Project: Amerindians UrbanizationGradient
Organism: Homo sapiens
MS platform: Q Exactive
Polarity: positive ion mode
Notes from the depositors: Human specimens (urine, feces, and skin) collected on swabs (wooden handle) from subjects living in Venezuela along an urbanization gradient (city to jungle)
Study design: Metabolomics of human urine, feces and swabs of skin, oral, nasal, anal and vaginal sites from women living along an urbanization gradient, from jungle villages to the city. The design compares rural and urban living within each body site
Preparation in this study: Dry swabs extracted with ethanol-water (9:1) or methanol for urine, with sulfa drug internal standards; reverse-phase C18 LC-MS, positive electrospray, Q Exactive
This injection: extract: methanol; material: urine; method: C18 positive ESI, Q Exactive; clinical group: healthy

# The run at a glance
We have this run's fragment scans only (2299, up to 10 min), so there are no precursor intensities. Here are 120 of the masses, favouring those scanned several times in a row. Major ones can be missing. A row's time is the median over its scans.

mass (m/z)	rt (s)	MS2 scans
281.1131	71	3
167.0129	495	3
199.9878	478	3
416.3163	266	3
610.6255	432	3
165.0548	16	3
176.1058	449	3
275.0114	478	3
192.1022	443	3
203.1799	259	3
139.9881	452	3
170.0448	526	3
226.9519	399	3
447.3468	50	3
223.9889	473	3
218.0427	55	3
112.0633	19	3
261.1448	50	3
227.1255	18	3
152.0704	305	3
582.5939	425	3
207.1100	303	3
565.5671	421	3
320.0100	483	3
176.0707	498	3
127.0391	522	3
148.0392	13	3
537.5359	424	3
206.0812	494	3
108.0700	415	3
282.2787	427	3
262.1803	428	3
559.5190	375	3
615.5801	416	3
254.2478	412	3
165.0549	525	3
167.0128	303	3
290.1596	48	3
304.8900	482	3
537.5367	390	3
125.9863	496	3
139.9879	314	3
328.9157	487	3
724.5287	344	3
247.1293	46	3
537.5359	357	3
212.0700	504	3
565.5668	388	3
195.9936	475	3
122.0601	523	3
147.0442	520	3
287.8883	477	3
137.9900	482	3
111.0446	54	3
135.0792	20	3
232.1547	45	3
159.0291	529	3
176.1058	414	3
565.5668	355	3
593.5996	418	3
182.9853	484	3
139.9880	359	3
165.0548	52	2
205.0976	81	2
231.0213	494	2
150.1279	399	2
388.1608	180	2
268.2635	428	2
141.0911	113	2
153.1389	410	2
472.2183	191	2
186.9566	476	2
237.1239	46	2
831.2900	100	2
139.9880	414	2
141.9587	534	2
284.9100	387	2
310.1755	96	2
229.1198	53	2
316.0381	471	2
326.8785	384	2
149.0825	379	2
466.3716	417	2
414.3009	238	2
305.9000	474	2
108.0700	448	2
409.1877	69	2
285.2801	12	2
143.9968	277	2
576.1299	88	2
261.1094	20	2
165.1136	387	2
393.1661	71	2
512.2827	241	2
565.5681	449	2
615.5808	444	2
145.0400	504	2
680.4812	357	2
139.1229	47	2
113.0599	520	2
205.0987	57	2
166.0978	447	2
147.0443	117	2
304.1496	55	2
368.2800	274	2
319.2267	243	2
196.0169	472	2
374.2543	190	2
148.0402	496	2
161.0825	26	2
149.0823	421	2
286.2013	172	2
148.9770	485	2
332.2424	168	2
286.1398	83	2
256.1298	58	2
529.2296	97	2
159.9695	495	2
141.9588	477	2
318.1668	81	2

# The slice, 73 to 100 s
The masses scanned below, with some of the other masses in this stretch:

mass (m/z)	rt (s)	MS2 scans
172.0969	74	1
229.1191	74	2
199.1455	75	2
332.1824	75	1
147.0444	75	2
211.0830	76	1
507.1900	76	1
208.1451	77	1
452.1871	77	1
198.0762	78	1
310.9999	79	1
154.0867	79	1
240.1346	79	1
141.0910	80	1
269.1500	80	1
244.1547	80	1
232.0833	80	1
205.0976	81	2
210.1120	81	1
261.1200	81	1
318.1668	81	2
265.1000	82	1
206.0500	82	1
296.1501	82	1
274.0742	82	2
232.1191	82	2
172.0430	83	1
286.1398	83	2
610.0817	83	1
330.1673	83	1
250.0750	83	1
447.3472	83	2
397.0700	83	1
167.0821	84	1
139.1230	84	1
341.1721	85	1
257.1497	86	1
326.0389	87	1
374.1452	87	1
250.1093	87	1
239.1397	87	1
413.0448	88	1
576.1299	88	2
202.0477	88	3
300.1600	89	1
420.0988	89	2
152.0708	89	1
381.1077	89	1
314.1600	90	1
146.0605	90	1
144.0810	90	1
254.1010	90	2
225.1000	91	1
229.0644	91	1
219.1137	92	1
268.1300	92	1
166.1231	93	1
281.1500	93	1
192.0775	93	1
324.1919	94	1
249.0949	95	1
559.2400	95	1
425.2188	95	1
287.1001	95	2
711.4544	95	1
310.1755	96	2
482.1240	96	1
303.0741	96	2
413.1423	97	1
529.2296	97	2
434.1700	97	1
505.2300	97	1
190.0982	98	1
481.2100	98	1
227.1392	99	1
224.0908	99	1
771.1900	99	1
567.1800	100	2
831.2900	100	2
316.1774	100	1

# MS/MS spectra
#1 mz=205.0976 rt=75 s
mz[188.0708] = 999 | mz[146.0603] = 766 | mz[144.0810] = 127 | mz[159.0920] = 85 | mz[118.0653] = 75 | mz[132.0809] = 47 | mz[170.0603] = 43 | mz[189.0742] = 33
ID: C11H12N2O2, seen as [M+H]+. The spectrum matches Tryptophan, NC(Cc1c[nH]c2ccccc12)C(=O)O (MSI level 2). Ambiguous: O=C(O)CNCc1c[nH]c2ccccc12 fits too. Compound class: Organoheterocyclic compounds / Indoles and derivatives.
Peak formulas, by exact mass:
  118.0653 C8H8N+ (C3H5NO2 lost)
  132.0809 C9H10N+ (C2H3NO2 lost)
  144.0810 C10H10N+ (CH3NO2 lost)
  146.0603 C9H8NO+ (C2H5NO lost)
  159.0920 C10H11N2+ (CH2O2 lost)
  170.0603 C11H8NO+ (H2O + NH3 lost)
  188.0708 C11H10NO2+ (NH3 lost)

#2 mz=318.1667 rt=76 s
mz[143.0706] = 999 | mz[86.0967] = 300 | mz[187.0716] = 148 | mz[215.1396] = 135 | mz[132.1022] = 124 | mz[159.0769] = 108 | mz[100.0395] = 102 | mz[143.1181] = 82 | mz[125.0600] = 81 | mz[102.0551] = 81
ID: C13H24N3O6+; most likely C13H23N3O6 as [M+H]+. No structure assigned. (p = 0.97).
Peak formulas, by exact mass:
  86.0967 C5H12N+
  100.0395 C4H6NO2+
  102.0551 C4H8NO2+
  125.0600 C7H9O2+
  132.1022 C6H14NO2+
  143.0706 C7H11O3+
  143.1181 C7H15N2O+
  159.0769 C6H11N2O3+
  187.0716 C7H11N2O4+
  215.1396 C10H19N2O3+

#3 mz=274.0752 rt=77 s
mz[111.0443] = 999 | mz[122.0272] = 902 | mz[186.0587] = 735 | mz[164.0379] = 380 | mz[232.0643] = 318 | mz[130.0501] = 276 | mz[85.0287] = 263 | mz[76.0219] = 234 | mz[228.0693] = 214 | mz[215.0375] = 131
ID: C11H16NO5S+; most likely C11H15NO5S as [M+H]+. No structure assigned. (p = 0.93).
Peak formulas, by exact mass:
  76.0219 C2H6NS+
  85.0287 C4H5O2+
  111.0443 C6H7O2+
  122.0272 C3H8NO2S+
  130.0501 C5H8NO3+
  164.0379 C5H10NO3S+
  186.0587 C8H12NO2S+ (C3H4O3 lost)
  215.0375 C9H11O4S+ (C2H5NO lost)
  228.0693 C10H14NO3S+ (CH2O2 lost)
  232.0643 C9H14NO4S+ (C2H2O lost)

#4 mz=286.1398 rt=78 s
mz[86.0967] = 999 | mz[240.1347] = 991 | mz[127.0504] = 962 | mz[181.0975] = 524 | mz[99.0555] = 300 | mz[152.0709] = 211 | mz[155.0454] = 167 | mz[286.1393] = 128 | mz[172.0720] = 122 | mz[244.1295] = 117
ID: C12H20N3O5+; most likely C12H19N3O5 as [M+H]+. No structure assigned. (p = 0.71). Likely class: Carboxylic acids and derivatives.
Peak formulas, by exact mass:
  86.0967 C5H12N+
  99.0555 C4H7N2O+
  127.0504 C5H7N2O2+
  152.0709 C8H10NO2+
  155.0454 C6H7N2O3+
  172.0720 C6H10N3O3+
  181.0975 C9H13N2O2+
  240.1347 C11H18N3O3+ (CH2O2 lost)
  244.1295 C10H18N3O4+ (C2H2O lost)
  286.1393 precursor

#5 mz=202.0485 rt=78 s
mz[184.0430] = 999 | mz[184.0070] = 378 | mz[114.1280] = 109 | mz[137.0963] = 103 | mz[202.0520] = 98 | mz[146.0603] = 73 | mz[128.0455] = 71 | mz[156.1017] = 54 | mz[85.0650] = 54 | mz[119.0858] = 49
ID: No annotation.

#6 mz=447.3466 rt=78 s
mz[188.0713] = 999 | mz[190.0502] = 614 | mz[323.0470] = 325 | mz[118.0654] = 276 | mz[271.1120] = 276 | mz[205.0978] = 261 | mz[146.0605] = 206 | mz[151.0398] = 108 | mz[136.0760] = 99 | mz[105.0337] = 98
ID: Low-mass fragments fit 136.0760 C8H10NO+, 118.0654 C8H8N+.

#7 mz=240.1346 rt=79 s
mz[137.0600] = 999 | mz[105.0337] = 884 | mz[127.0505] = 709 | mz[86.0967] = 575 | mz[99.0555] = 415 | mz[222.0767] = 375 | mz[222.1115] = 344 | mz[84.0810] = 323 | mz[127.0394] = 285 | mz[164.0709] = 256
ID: Tentative composition C11H18N3O3+. (p = 0.57).
Chance of each structure for C11H17N3O3 [M+H]+:
  5-ethyl-5-piperidin-1-yl-1,3-diazinane-2,4,6-trione, CCC1(N2CCCCC2)C(=O)NC(=O)NC1=O, p=0.21
  other, p=0.79
Peak formulas, by exact mass:
  84.0810 C5H10N+
  86.0967 C5H12N+
  99.0555 C4H7N2O+
  105.0337 C7H5O+
  127.0394 C6H7O3+
  127.0505 C5H7N2O2+
  137.0600 C8H9O2+
  164.0709 C9H10NO2+ (C2H8N2O lost)

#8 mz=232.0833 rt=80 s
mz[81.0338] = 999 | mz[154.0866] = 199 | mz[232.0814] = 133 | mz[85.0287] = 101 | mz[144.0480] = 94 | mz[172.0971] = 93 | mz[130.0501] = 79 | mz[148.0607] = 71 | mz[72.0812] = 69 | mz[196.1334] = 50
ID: C10H10N5O2+; most likely C10H9N5O2 as [M+H]+. No structure assigned. (p = 0.80).
Peak formulas, by exact mass:
  81.0338 C5H5O+
  85.0287 C4H5O2+
  232.0814 precursor

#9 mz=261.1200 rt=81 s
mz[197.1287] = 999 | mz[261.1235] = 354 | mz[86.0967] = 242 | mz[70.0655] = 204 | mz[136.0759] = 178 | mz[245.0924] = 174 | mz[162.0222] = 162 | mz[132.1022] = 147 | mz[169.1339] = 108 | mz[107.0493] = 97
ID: Low-mass fragments fit 86.0967 C5H12N+, 70.0655 C4H8N+. Commonly read as 86.0967 (leucine or isoleucine immonium), 70.0655 (proline immonium), though other structures fit.

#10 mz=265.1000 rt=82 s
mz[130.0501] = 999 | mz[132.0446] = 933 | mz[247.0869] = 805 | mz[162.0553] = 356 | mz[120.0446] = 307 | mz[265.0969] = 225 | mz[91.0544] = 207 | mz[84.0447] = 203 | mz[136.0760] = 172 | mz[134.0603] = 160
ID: Tentative composition C16H13N2O2+. (p = 0.62).
Peak formulas, by exact mass:
  84.0447 C4H6NO+
  91.0544 C7H7+
  120.0446 C7H6NO+
  132.0446 C8H6NO+
  134.0603 C8H8NO+
  162.0553 C9H8NO2+
  247.0869 C16H11N2O+ (H2O lost)
  265.0969 precursor

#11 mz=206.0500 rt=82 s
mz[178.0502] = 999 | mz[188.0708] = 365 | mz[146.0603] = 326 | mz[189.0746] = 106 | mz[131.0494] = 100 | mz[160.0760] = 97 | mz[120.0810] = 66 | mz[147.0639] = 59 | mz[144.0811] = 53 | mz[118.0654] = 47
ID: Probably not a sample metabolite as such: calcium adduct ion, CaC6H15N2OCl+. (p = 0.60)

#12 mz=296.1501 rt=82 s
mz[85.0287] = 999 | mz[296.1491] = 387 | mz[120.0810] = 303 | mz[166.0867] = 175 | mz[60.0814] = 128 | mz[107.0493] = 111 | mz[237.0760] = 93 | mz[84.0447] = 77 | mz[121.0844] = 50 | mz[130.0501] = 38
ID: C15H22NO5+; most likely C15H21NO5 as [M+H]+. No structure assigned. (p = 0.76).
Chance of each structure for C15H21NO5 [M+H]+:
  4-hydroxyphenylacetoylcarnitine, C[N+](C)(C)CC(CC(=O)[O-])OC(=O)Cc1ccc(O)cc1, p=0.25
  C[N+](C)(C)CC(CC(=O)[O-])OC(=O)Cc1cccc(O)c1 (in silico), p=0.03
  other, p=0.72
Peak formulas, by exact mass:
  60.0814 C3H10N+
  84.0447 C4H6NO+
  85.0287 C4H5O2+
  107.0493 C7H7O+
  120.0810 C8H10N+
  166.0867 C9H12NO2+
  237.0760 C12H13O5+ (C3H9N lost)
  296.1491 precursor

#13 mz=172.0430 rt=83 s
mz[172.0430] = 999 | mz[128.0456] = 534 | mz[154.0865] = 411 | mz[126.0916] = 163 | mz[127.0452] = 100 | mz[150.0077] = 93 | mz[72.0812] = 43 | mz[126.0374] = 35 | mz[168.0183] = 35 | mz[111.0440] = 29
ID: Tentative composition C7H10NO2S+. This spectrum alone may not be enough to confirm it.

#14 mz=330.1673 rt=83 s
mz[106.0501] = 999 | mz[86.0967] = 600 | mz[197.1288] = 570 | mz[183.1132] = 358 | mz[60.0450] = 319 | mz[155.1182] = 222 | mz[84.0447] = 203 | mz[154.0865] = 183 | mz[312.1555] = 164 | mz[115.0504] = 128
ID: The ion is C14H24N3O6+. A better scan would help confirm this. (p = 0.92).
Peak formulas, by exact mass:
  60.0450 C2H6NO+
  84.0447 C4H6NO+
  86.0967 C5H12N+
  106.0501 C3H8NO3+
  115.0504 C4H7N2O2+
  154.0865 C8H12NO2+
  155.1182 C8H15N2O+
  183.1132 C9H15N2O2+
  197.1288 C10H17N2O2+
  312.1555 C14H22N3O5+ (H2O lost)

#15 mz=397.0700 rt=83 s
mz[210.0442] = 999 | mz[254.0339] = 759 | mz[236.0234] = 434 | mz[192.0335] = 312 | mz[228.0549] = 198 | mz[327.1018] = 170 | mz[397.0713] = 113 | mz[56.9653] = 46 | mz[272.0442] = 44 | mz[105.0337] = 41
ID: Formula candidates: C16H17N2O8S+ 0.56. If right, neutral C16H16N2O8S, [M+H]+. Assuming C16H17N2O8S+: fragments: 254.0339 C7H12NO7S+, 236.0234 C7H10NO6S+, 210.0442 C6H12NO5S+, 192.0335 C6H10NO4S+, 105.0337 C7H5O+.

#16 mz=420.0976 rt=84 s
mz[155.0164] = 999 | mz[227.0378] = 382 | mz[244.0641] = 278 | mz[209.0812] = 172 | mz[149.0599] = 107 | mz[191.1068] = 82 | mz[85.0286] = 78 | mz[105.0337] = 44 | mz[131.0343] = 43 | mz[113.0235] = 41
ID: Losses from the precursor: C6H8O6 to 244.0641. Low-mass fragments fit 85.0286 C4H5O2+. Formula candidates: C16H22NO10S+ 0.13.

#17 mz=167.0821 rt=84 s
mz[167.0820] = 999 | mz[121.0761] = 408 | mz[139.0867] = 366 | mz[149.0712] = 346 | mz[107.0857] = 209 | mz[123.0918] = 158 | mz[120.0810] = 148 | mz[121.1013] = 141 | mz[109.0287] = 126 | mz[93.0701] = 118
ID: C8H11N2O2+; most likely C8H10N2O2 as [M+H]+. No structure assigned. (p = 0.82).
Peak formulas, by exact mass:
  93.0701 C7H9+ (CH2N2O2 lost)
  109.0287 C6H5O2+ (C2H6N2 lost)
  121.0761 C7H9N2+ (CH2O2 lost)
  123.0918 C7H11N2+ (CO2 lost)
  139.0867 C7H11N2O+ (CO lost)
  149.0712 C8H9N2O+ (H2O lost)
  167.0820 precursor

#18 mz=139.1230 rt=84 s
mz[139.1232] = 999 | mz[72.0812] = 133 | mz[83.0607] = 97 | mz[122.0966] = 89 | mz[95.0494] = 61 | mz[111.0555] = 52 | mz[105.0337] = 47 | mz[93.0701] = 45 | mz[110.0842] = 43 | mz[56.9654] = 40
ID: C8H15N2+; most likely C8H14N2 as [M+H]+. No structure assigned. (p = 0.90).
Chance of each structure:
  C4mim, CCCCn1cc[n+](C)c1 as [M]+, p=0.08
  4,5,5-trimethyl-1,4-dihydro-1,3-diazepine, CC1N=CNC=CC1(C)C as [M+H]+, p=0.06
  5-methyl-4-propan-2-yl-1,4-dihydropyrimidine, CC1=CNC=NC1C(C)C as [M+H]+, p=0.04
  other, p=0.82
Peak formulas, by exact mass:
  72.0812 C4H10N+ (C4H5N lost)
  83.0607 C4H7N2+ (C4H8 lost)
  93.0701 C7H9+ (CH6N2 lost)
  122.0966 C8H12N+ (NH3 lost)
  139.1232 precursor

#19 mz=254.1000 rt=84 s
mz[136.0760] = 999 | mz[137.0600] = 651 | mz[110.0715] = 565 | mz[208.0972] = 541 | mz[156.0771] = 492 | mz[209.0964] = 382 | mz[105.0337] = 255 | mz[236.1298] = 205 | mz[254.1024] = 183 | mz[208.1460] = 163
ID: C10H17NNaO5+; most likely C10H17NO5 as [M+Na]+. No structure assigned. Another ion of the same compound would help confirm this. (p = 0.88).
Peak formulas, by exact mass:
  105.0337 C7H5O+
  136.0760 C8H10NO+
  137.0600 C8H9O2+
  254.1024 precursor

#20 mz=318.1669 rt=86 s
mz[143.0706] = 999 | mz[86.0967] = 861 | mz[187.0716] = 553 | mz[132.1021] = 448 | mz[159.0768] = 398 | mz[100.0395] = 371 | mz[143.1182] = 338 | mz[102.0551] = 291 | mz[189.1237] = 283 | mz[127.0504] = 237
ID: C13H24N3O6+; most likely C13H23N3O6 as [M+H]+. No structure assigned. (p = 0.98).
Peak formulas, by exact mass:
  86.0967 C5H12N+
  100.0395 C4H6NO2+
  102.0551 C4H8NO2+
  127.0504 C5H7N2O2+
  132.1021 C6H14NO2+
  143.0706 C7H11O3+
  143.1182 C7H15N2O+
  159.0768 C6H11N2O3+
  187.0716 C7H11N2O4+
  189.1237 C8H17N2O3+

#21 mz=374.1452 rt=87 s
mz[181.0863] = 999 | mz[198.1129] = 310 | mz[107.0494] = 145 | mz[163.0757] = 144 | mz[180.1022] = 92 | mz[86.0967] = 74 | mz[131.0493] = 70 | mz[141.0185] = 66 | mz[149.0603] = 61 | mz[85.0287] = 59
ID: The ion is C16H24NO9+. (p = 0.99).
Peak formulas, by exact mass:
  85.0287 C4H5O2+
  107.0494 C7H7O+
  131.0493 C9H7O+
  141.0185 C6H5O4+
  149.0603 C9H9O2+
  163.0757 C10H11O2+
  180.1022 C10H14NO2+
  181.0863 C10H13O3+
  198.1129 C10H16NO3+

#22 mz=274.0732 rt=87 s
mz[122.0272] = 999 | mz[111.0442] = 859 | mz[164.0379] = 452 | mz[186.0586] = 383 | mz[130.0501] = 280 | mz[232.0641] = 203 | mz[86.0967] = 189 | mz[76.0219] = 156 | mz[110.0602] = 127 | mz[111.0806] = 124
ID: C11H16NO5S+; most likely C11H15NO5S as [M+H]+. No structure assigned. (p = 0.93). Likely class: Carboxylic acids and derivatives.
Peak formulas, by exact mass:
  76.0219 C2H6NS+
  86.0967 C5H12N+
  110.0602 C6H8NO+
  111.0442 C6H7O2+
  111.0806 C7H11O+
  122.0272 C3H8NO2S+
  130.0501 C5H8NO3+
  164.0379 C5H10NO3S+
  186.0586 C8H12NO2S+ (C3H4O3 lost)
  232.0641 C9H14NO4S+ (C2H2O lost)

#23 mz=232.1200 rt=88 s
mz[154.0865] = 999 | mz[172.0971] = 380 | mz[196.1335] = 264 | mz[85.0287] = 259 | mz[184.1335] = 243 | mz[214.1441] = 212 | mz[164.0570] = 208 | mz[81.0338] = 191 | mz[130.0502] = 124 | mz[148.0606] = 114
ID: The ion is C10H18NO5+. (p = 0.99).
Peak formulas, by exact mass:
  81.0338 C5H5O+
  85.0287 C4H5O2+
  130.0502 C5H8NO3+
  148.0606 C5H10NO4+ (C5H8O lost)
  154.0865 C8H12NO2+ (C2H6O3 lost)
  172.0971 C8H14NO3+ (C2H4O2 lost)

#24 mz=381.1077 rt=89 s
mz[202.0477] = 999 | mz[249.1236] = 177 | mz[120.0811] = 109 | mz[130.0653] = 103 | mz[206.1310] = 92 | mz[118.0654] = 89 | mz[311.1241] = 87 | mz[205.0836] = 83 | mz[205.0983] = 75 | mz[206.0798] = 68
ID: Tentative composition C18H18N2NaO6+. A better scan would help confirm this. (p = 0.58).
Peak formulas, by exact mass:
  118.0654 C8H8N+
  120.0811 C8H10N+
  130.0653 C9H8N+
  202.0477 C9H9NNaO3+
  205.0836 C10H14NaO3+
  206.0798 C9H13NNaO3+

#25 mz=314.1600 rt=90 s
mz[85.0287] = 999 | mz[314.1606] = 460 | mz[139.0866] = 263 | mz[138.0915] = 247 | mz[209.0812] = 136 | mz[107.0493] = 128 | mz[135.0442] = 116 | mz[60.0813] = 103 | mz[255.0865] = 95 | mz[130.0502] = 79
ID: C15H24NO6+; most likely C15H23NO6 as [M+H]+. No structure assigned. (p = 0.87). Likely class: Fatty Acyls.
Peak formulas, by exact mass:
  60.0813 C3H10N+
  85.0287 C4H5O2+
  107.0493 C7H7O+
  130.0502 C5H8NO3+
  135.0442 C8H7O2+
  138.0915 C8H12NO+
  209.0812 C11H13O4+
  255.0865 C12H15O6+ (C3H9N lost)
  314.1606 precursor

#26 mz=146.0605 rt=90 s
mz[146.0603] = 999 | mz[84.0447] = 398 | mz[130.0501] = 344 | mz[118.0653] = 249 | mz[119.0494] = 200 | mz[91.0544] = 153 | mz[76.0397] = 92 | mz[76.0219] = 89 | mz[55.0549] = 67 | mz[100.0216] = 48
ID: The ion is C9H8NO+.

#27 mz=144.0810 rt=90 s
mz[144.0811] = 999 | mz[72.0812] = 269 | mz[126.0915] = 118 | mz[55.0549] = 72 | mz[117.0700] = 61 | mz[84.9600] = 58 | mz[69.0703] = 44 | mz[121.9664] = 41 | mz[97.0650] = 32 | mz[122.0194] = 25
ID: Tentative composition C10H10N+.

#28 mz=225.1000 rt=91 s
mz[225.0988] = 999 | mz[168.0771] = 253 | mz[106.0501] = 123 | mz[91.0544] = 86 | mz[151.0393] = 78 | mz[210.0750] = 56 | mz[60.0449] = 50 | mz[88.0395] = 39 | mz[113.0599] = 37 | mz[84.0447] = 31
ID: Tentative composition C9H18KN2O2+. Another ion of the same compound would help confirm this.

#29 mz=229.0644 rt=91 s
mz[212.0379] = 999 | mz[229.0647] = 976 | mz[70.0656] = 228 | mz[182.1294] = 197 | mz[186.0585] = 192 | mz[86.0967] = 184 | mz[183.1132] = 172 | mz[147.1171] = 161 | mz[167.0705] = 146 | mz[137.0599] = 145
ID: Tentative composition C9H13N2O3S+. (p = 0.61).
Peak formulas, by exact mass:
  70.0656 C4H8N+
  137.0599 C8H9O2+ (CH4N2OS lost)
  167.0705 C9H11O3+ (H2N2S lost)
  186.0585 C8H12NO2S+ (HNCO lost)
  212.0379 C9H10NO3S+ (NH3 lost)
  229.0647 precursor

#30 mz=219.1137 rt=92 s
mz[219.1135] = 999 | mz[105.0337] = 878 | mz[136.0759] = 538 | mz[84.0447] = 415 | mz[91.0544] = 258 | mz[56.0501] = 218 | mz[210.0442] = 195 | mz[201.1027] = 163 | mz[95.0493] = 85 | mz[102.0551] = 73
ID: Tentative composition C12H15N2O2+. This spectrum alone may not be enough to confirm it. (p = 0.67).
Peak formulas, by exact mass:
  56.0501 C3H6N+
  84.0447 C4H6NO+
  91.0544 C7H7+
  95.0493 C6H7O+
  102.0551 C4H8NO2+
  105.0337 C7H5O+
  136.0759 C8H10NO+ (C4H5NO lost)
  201.1027 C12H13N2O+ (H2O lost)
  219.1135 precursor

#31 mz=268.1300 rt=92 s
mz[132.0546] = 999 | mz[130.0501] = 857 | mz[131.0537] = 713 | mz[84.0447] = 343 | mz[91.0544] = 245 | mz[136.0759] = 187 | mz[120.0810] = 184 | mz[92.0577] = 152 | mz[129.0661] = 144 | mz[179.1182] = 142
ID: Low-mass fragments fit 130.0501 C5H8NO3+, 129.0661 C5H9N2O2+, 120.0810 C8H10N+, 91.0544 C7H7+, 84.0447 C4H6NO+. Commonly read as 120.0810 (phenylalanine immonium), 91.0544 (benzyl or tropylium), 84.0447 (glutamate or glutamine fragment), though other structures fit.

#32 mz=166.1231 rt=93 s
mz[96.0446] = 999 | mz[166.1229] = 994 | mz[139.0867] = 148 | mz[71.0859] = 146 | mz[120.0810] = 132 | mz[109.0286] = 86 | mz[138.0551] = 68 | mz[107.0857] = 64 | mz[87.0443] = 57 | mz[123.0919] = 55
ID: The ion is C10H16NO+. (p = 0.97).
Peak formulas, by exact mass:
  71.0859 C5H11+ (C5H5NO lost)
  96.0446 C5H6NO+ (C5H10 lost)
  107.0857 C8H11+ (C2H5NO lost)
  120.0810 C8H10N+ (C2H6O lost)
  166.1229 precursor

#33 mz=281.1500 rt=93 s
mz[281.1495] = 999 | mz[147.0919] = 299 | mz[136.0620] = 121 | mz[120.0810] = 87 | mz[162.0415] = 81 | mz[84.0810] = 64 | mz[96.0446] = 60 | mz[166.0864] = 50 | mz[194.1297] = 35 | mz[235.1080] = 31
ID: Tentative composition C14H21N2O4+. Another ion of the same compound would help confirm this. (p = 0.56).
Peak formulas, by exact mass:
  84.0810 C5H10N+
  96.0446 C5H6NO+
  120.0810 C8H10N+
  147.0919 C9H11N2+
  166.0864 C9H12NO2+
  194.1297 C12H18O2+•
  235.1080 C12H15N2O3+ (C2H6O lost)
  281.1495 precursor

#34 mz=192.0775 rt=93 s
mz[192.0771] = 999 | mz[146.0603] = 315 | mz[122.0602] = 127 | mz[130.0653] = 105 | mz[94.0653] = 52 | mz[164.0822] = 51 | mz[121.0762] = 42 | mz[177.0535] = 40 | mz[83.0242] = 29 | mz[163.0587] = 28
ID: Losses from the precursor: CO to 164.0822. Low-mass fragments fit 130.0653 C9H8N+, 121.0762 C7H9N2+, 94.0653 C6H8N+, 83.0242 C3H3N2O+. Commonly read as 130.0653 (indole methylene), though other structures fit. Formula candidates: C9H10N3O2+ 0.23.

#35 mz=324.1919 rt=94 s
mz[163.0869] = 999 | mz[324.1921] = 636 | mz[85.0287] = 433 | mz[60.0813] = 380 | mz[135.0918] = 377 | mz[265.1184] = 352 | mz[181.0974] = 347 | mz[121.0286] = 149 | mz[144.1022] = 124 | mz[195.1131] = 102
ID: Tentative composition C16H26N3O4+. (p = 0.51).
Peak formulas, by exact mass:
  60.0813 C3H10N+
  85.0287 C4H5O2+
  121.0286 C7H5O2+
  135.0918 C8H11N2+
  144.1022 C7H14NO2+
  163.0869 C9H11N2O+
  181.0974 C9H13N2O2+
  195.1131 C10H15N2O2+
  265.1184 C13H17N2O4+ (C3H9N lost)
  324.1921 precursor

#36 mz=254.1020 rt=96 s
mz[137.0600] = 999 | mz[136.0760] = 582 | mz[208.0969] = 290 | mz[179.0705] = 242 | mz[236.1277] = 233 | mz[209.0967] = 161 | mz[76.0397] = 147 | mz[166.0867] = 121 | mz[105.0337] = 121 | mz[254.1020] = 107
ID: C12H16NO5+; most likely C12H15NO5 as [M+H]+. No structure assigned. (p = 0.95). Likely class: Carboxylic acids and derivatives.
Peak formulas, by exact mass:
  76.0397 C2H6NO2+
  105.0337 C7H5O+
  136.0760 C8H10NO+
  137.0600 C8H9O2+
  166.0867 C9H12NO2+ (C3H4O3 lost)
  179.0705 C10H11O3+ (C2H5NO2 lost)
  208.0969 C11H14NO3+ (CH2O2 lost)
  254.1020 precursor

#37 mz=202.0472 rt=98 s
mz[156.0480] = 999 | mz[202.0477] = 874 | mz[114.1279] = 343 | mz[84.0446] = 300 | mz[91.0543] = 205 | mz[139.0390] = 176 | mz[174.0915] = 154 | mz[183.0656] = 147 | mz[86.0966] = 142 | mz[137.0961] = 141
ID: Low-mass fragments fit 91.0543 C7H7+, 84.0446 C4H6NO+. Commonly read as 91.0543 (benzyl or tropylium), 84.0446 (glutamate or glutamine fragment), though other structures fit.

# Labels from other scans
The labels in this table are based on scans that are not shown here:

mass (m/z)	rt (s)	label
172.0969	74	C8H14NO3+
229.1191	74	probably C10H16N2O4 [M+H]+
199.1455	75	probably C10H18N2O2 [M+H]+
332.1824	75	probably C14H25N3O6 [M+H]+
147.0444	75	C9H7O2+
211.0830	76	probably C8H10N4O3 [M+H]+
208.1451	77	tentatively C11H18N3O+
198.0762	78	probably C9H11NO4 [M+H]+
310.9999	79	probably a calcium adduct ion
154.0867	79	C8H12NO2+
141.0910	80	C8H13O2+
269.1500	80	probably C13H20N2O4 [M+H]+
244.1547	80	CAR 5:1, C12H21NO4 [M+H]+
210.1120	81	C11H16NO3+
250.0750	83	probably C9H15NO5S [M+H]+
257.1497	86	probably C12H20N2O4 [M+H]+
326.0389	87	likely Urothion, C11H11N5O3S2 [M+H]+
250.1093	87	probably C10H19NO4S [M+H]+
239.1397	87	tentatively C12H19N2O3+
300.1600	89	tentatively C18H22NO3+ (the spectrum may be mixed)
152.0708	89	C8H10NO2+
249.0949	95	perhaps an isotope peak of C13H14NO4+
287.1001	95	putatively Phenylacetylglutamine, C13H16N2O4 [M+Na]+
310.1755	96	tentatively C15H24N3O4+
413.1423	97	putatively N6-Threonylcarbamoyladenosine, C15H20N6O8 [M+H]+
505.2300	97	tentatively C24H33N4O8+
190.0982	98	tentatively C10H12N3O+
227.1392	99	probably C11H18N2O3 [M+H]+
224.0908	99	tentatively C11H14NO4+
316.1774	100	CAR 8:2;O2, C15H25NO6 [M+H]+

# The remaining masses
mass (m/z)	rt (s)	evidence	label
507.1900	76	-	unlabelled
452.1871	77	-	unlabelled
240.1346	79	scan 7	tentatively C11H18N3O3+
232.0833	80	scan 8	probably C10H9N5O2 [M+H]+
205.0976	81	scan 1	putatively Tryptophan or an isomer, C11H12N2O2 [M+H]+
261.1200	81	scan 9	unlabelled
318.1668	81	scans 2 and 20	probably C13H23N3O6 [M+H]+
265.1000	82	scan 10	tentatively C16H13N2O2+
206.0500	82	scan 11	probably a calcium adduct ion
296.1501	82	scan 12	probably C15H21NO5 [M+H]+
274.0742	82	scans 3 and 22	probably C11H15NO5S [M+H]+
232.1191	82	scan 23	C10H18NO5+
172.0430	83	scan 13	tentatively C7H10NO2S+
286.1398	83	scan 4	probably C12H19N3O5 [M+H]+
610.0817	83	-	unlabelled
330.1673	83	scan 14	probably C14H24N3O6+
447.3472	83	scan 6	unlabelled
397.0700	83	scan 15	unlabelled
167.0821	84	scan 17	probably C8H10N2O2 [M+H]+
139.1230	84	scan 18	probably C8H14N2 [M+H]+
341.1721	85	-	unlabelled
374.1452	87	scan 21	C16H24NO9+
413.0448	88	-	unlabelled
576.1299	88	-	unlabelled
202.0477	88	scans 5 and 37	unlabelled
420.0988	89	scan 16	unlabelled
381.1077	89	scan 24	tentatively C18H18N2NaO6+
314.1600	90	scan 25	probably C15H23NO6 [M+H]+
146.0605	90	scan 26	probably C9H8NO+
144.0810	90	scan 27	tentatively C10H10N+
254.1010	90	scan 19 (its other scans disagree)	probably C10H17NO5 [M+Na]+
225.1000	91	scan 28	tentatively C9H18KN2O2+
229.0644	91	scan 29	tentatively C9H13N2O3S+
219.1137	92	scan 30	tentatively C12H15N2O2+
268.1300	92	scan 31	unlabelled
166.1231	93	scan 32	C10H16NO+
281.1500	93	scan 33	tentatively C14H21N2O4+
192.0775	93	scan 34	unlabelled
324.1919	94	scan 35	tentatively C16H26N3O4+
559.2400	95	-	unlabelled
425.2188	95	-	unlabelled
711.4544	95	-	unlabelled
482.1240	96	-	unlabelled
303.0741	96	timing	probably [M+K]+ of the molecule that gives 287.1001 (putatively Phenylacetylglutamine)
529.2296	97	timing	probably [2M+H]+ of the molecule that gives 287.1001 (putatively Phenylacetylglutamine)
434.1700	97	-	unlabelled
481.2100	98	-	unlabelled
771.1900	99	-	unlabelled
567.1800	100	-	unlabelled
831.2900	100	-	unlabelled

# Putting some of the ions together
- At 95 s, 3 masses probably come from one molecule, putatively Phenylacetylglutamine (C13H16N2O4): 287.1001 [M+Na]+, 303.0741 [M+K]+ and 529.2296 [2M+H]+.